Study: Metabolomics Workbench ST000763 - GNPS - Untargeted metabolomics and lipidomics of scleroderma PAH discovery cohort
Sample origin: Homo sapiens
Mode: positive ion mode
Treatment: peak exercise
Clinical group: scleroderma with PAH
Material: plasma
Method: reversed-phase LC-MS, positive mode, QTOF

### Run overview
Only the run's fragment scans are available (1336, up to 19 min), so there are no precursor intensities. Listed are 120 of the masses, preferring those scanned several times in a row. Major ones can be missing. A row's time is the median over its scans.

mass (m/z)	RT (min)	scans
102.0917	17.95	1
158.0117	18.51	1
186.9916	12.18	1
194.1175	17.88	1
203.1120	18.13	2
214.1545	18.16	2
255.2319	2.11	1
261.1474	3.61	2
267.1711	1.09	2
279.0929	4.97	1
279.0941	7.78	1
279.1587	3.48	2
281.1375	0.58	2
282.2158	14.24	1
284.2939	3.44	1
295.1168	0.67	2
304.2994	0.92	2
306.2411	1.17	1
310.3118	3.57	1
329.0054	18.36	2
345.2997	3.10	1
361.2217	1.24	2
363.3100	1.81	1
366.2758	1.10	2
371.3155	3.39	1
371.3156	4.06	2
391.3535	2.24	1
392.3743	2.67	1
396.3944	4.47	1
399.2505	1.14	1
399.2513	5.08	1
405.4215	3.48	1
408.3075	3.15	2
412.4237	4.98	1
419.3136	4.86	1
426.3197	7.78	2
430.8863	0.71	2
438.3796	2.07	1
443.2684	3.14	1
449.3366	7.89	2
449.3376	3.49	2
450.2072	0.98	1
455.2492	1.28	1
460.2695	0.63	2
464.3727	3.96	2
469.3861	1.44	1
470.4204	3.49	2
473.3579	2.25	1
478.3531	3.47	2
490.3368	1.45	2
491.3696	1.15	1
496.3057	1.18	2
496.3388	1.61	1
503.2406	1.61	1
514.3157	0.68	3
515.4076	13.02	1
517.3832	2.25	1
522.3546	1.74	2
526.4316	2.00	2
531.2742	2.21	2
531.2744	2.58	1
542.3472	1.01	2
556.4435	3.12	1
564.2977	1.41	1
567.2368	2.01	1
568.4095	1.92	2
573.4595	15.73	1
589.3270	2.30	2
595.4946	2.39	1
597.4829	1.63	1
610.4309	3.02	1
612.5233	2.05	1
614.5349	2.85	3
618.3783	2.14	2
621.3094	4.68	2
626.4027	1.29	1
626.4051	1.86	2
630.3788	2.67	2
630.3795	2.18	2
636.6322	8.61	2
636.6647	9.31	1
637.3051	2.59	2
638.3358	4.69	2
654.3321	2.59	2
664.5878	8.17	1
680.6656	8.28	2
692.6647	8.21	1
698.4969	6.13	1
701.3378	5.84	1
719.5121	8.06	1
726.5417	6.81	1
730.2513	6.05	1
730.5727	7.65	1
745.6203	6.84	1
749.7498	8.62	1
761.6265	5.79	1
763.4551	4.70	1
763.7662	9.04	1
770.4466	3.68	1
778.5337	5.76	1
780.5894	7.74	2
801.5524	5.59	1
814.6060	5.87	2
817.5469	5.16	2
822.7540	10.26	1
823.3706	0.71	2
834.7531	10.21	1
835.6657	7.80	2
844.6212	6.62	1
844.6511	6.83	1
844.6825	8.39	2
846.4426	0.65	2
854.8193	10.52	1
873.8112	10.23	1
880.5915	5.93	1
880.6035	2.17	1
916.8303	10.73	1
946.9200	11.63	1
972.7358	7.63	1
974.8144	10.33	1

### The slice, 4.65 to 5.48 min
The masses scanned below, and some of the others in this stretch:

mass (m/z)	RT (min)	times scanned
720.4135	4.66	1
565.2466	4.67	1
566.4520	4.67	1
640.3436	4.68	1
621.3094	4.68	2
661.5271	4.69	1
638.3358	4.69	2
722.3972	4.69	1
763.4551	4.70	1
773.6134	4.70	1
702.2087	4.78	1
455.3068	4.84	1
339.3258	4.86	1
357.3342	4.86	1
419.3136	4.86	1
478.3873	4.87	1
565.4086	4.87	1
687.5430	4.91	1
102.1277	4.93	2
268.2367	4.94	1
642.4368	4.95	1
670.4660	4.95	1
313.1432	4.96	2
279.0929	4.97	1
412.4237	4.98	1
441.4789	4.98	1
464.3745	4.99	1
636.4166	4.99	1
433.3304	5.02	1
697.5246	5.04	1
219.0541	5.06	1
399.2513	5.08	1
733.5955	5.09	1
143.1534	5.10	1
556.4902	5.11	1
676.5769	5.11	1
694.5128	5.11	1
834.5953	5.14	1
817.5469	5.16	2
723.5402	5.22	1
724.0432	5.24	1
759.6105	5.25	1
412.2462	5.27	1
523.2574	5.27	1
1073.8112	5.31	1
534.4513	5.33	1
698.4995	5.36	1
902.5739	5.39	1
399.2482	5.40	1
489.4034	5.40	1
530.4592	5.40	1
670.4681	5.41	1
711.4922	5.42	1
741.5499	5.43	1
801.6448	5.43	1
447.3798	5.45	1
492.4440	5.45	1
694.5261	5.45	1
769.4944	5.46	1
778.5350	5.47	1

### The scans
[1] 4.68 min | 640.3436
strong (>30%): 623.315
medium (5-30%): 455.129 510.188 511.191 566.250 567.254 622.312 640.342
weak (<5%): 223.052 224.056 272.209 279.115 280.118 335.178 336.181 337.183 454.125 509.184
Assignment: Neutral losses: NH3 to 623.315. Formula candidates: C31H50N3O11+ 0.22. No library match.

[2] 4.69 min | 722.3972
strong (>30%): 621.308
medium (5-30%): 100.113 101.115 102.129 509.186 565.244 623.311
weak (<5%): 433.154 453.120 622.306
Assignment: Low-mass fragments fit 102.129 C6H16N+, 100.113 C6H14N+. No formula scored well. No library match.

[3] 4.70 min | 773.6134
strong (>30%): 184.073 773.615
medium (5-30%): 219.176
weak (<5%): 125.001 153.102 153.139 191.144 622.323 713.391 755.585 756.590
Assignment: Tentatively the lipid SM 38:2;O3 (C43H85N2O7P, [M+H]+).
Assigned peaks: 773.615: C43H86N2O7P+ precursor | 219.176: C15H23O+ | 184.073: C5H15NO4P+ | 153.139: C9H17N2+ | 153.102: C8H13N2O+

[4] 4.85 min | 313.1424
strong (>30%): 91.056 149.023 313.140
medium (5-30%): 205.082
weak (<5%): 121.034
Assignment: Composition C19H21O4+; not identified further. A better scan would help confirm this.

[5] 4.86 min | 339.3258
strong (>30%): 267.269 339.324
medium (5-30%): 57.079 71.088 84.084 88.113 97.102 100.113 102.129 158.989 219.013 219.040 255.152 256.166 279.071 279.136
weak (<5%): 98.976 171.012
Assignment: Ion formula probably C22H43O2+.

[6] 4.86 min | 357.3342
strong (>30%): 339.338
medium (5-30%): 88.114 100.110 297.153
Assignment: Composition C22H45O3+; not identified further. A better scan would help confirm this.

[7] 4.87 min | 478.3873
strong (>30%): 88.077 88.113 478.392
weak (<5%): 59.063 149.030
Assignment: Ion formula probably C29H52NO4+. A better scan would help confirm this.
Assigned peaks: 478.392: C29H52NO4+ precursor | 88.113: C5H14N+ | 88.077: C4H10NO+

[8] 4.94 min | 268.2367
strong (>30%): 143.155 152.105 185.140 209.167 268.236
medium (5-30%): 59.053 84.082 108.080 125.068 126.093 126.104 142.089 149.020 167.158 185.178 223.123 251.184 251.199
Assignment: Low-mass fragments fit 143.155 C8H19N2+. No formula scored well. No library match.

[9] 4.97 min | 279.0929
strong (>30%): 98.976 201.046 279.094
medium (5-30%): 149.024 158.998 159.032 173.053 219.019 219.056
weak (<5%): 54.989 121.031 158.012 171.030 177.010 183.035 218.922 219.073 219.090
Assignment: Composition C18H16OP+; not identified further.

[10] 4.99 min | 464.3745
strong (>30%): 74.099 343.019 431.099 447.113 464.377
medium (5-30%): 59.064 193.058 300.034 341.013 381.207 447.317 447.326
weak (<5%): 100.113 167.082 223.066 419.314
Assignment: Ion formula probably C28H50NO4+. A better scan would help confirm this.

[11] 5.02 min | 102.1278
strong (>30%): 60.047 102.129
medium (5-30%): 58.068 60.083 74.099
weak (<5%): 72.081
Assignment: Ion formula probably C6H16N+.

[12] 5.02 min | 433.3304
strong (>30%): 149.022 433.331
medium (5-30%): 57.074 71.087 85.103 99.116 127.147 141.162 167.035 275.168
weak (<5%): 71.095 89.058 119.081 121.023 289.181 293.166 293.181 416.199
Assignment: Composition C27H45O4+; not identified further. A better scan would help confirm this.
Assigned peaks: 433.331: C27H45O4+ precursor | 289.181: C18H25O3+ | 167.035: C8H7O4+ | 149.022: C8H5O3+ | 127.147: C9H19+ | 99.116: C7H15+ | 71.087: C5H11+

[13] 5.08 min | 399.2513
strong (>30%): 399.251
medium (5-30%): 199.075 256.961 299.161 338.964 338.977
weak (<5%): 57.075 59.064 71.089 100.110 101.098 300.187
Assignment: [M+H]+ of C18H39O7P: Tri(butoxyethyl)phosphate, CCCCOCCOP(=O)(OCCOCCCC)OCCOCCCC, or an isomer much like it.

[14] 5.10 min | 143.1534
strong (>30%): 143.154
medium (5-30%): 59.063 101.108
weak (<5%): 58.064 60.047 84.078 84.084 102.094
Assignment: Ion C8H19N2+, likely [M+H]+ of C8H18N2; structure open.

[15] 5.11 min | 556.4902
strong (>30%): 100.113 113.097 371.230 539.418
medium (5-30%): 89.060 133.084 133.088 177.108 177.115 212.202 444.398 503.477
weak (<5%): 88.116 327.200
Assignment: Low-mass fragments fit 113.097 C7H13O+, 100.113 C6H14N+, 89.060 C4H9O2+. No formula scored well. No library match.

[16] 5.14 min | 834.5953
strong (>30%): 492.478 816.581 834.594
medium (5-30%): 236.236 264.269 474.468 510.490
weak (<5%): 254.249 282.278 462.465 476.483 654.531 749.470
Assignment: Tentatively the lipid Hex2Cer 32:1;O2 (C44H83NO13, [M+H]+).
Assigned peaks: 834.594: C44H84NO13+ precursor | 816.581: C44H82NO12+ (loss of H2O) | 654.531: C38H72NO7+ | 510.490: C32H64NO3+ | 492.478: C32H62NO2+ | 474.468: C32H60NO+ | 264.269: C18H34N+ | 236.236: C16H30N+

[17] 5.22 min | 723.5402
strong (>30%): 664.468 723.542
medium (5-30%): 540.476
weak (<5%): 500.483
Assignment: Tentatively the lipid SM 34:2;O2 (C39H77N2O6P, [M+Na]+).
Assigned peaks: 723.542: C39H77N2NaO6P+ precursor | 664.468: C36H68NNaO6P+ (loss of C3H9N)

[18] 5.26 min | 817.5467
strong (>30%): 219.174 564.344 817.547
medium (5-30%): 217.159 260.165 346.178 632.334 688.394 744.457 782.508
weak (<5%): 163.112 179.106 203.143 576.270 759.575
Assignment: Ion C48H73N4O7+, likely [M+NH4]+ of C48H69N3O7; structure open. Class: Benzene and substituted derivatives.
Assigned peaks: 817.547: C48H73N4O7+ precursor | 782.508: C48H68N3O6+ (loss of H2O + NH3) | 744.457: C44H62N3O7+ (loss of C4H11N) | 688.394: C40H54N3O7+ | 632.334: C36H46N3O7+ | 564.344: C33H46N3O5+ | 260.165: C16H22NO2+ | 219.174: C15H23O+ | 217.159: C15H21O+
Structure candidates for C48H69N3O7 [M+NH4]+, most likely first: CC(C)(C)c1cc(Cn2c(=O)n(Cc3cc(C(C)(C)C)c(O)c(C(C)(C)C)c3)c(=O)n(C(O)c3cc(C(C)(C)C)c(O)c(C(C)(C)C)c3)c2=O)cc(C(C)(C)C)c1O (in silico): 12% | CC(C)(C)c1cc(Cn2c(=O)n(Cc3cc(C(C)(C)C)c(O)c(C(C)(C)C)c3)c(=O)n(Cc3cc(C(C)(C)C)c(O)c(C(C)(C)CO)c3)c2=O)cc(C(C)(C)C)c1O (in silico): 4% | none of these: 84%

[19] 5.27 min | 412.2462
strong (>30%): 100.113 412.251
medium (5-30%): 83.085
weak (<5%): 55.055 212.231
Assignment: Low-mass fragments fit 100.113 C6H14N+, 83.085 C6H11+. Formula candidates: C25H34NO4+ 0.23. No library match.

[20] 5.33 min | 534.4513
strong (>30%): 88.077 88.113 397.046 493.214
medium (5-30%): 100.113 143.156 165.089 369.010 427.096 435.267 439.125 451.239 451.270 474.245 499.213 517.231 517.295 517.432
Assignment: Ion formula probably C33H60NO4+. A better scan would help confirm this.

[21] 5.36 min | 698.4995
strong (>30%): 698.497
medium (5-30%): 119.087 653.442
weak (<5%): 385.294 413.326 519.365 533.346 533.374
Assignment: Neutral losses: C2H7N to 653.442. Low-mass fragments fit 119.087 C9H11+. Formula candidates: C42H68NO7+ 0.35. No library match.

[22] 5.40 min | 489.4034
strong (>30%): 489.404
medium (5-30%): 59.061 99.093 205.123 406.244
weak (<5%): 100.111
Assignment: Low-mass fragments fit 100.111 C6H14N+, 59.061 C2H7N2+. No formula scored well. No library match.

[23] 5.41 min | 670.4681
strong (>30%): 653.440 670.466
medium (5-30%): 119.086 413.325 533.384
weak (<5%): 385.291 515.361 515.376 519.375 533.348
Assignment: Ion C40H64NO7+, likely [M+NH4]+ of C40H60O7; structure open.
Assigned peaks: 670.466: C40H64NO7+ precursor | 653.440: C40H61O7+ (loss of NH3) | 533.384: C32H53O6+ | 515.376: C32H51O5+ | 413.325: C24H45O5+ | 119.086: C9H11+

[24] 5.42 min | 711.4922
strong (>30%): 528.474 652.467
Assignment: Ion formula probably C42H67N2O7+. Another ion of the same compound would help confirm this.

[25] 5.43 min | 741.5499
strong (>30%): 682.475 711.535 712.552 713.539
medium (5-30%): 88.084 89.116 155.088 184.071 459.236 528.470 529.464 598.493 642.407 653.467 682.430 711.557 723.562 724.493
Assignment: Ion formula probably C39H79N2NaO7P+. A better scan would help confirm this.
Assigned peaks: 682.475: C36H70NNaO7P+ (loss of C3H9N) | 653.467: C34H67N2NaO6P+ (loss of C5H12O)

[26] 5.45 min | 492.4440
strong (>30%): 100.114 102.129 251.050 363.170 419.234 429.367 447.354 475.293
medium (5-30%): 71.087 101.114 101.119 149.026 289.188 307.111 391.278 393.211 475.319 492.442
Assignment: Ion formula probably C31H58NO3+. A better scan would help confirm this.

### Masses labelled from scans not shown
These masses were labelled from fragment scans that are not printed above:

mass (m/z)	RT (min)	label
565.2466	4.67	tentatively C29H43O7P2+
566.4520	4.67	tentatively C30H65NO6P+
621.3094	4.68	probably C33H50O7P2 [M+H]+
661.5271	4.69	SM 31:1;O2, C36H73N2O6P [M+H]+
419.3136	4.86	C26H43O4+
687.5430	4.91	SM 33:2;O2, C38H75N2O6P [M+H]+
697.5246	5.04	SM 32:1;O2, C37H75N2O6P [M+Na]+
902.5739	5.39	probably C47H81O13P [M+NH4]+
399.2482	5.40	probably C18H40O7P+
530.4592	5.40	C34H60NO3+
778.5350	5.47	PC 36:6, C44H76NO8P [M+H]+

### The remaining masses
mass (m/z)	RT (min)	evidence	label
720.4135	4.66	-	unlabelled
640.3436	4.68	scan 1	unlabelled
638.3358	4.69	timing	probably [M+NH4]+ of the molecule that gives 621.3094 (C33H50O7P2)
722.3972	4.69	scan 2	unlabelled
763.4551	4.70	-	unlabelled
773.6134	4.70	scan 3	tentatively SM 38:2;O3, C43H85N2O7P [M+H]+
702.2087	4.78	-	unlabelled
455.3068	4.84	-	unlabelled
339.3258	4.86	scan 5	tentatively C22H43O2+
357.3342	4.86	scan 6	probably C22H45O3+
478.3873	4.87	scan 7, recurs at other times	tentatively C29H52NO4+ (perhaps background, or a peak's tail)
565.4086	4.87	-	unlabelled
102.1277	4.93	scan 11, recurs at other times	tentatively C6H16N+ (perhaps background, or a peak's tail)
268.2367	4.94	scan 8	unlabelled
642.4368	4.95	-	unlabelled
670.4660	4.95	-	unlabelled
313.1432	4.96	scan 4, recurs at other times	probably C19H21O4+ (perhaps background, or a peak's tail)
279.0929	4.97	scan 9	probably C18H16OP+
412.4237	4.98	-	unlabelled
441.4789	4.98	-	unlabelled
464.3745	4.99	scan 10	tentatively C28H50NO4+
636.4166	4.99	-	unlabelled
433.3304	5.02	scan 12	probably C27H45O4+
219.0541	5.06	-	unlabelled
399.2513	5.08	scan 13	likely Tri(butoxyethyl)phosphate or an isomer, C18H39O7P [M+H]+, usually a lab contaminant
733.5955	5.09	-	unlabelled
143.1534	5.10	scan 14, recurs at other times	probably C8H18N2 [M+H]+ (perhaps background, or a peak's tail)
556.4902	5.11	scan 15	unlabelled
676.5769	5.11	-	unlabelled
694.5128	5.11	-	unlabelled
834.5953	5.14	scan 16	tentatively Hex2Cer 32:1;O2, C44H83NO13 [M+H]+
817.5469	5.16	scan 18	probably C48H69N3O7 [M+NH4]+
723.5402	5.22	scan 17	tentatively SM 34:2;O2, C39H77N2O6P [M+Na]+
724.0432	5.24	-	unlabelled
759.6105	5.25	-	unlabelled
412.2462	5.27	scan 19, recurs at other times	unlabelled (perhaps background, or a peak's tail)
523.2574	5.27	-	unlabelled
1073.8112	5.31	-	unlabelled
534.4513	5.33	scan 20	tentatively C33H60NO4+
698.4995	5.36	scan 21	unlabelled
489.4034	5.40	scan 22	unlabelled
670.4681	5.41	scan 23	probably C40H60O7 [M+NH4]+
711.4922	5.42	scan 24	tentatively C42H67N2O7+
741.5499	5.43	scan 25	tentatively C39H79N2NaO7P+
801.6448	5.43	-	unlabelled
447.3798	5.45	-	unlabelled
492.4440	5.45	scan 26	tentatively C31H58NO3+
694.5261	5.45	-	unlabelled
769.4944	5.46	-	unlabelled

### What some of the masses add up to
- At 4.68 min, 2 masses probably come from one molecule, C33H50O7P2: 621.3094 [M+H]+ and 638.3358 [M+NH4]+.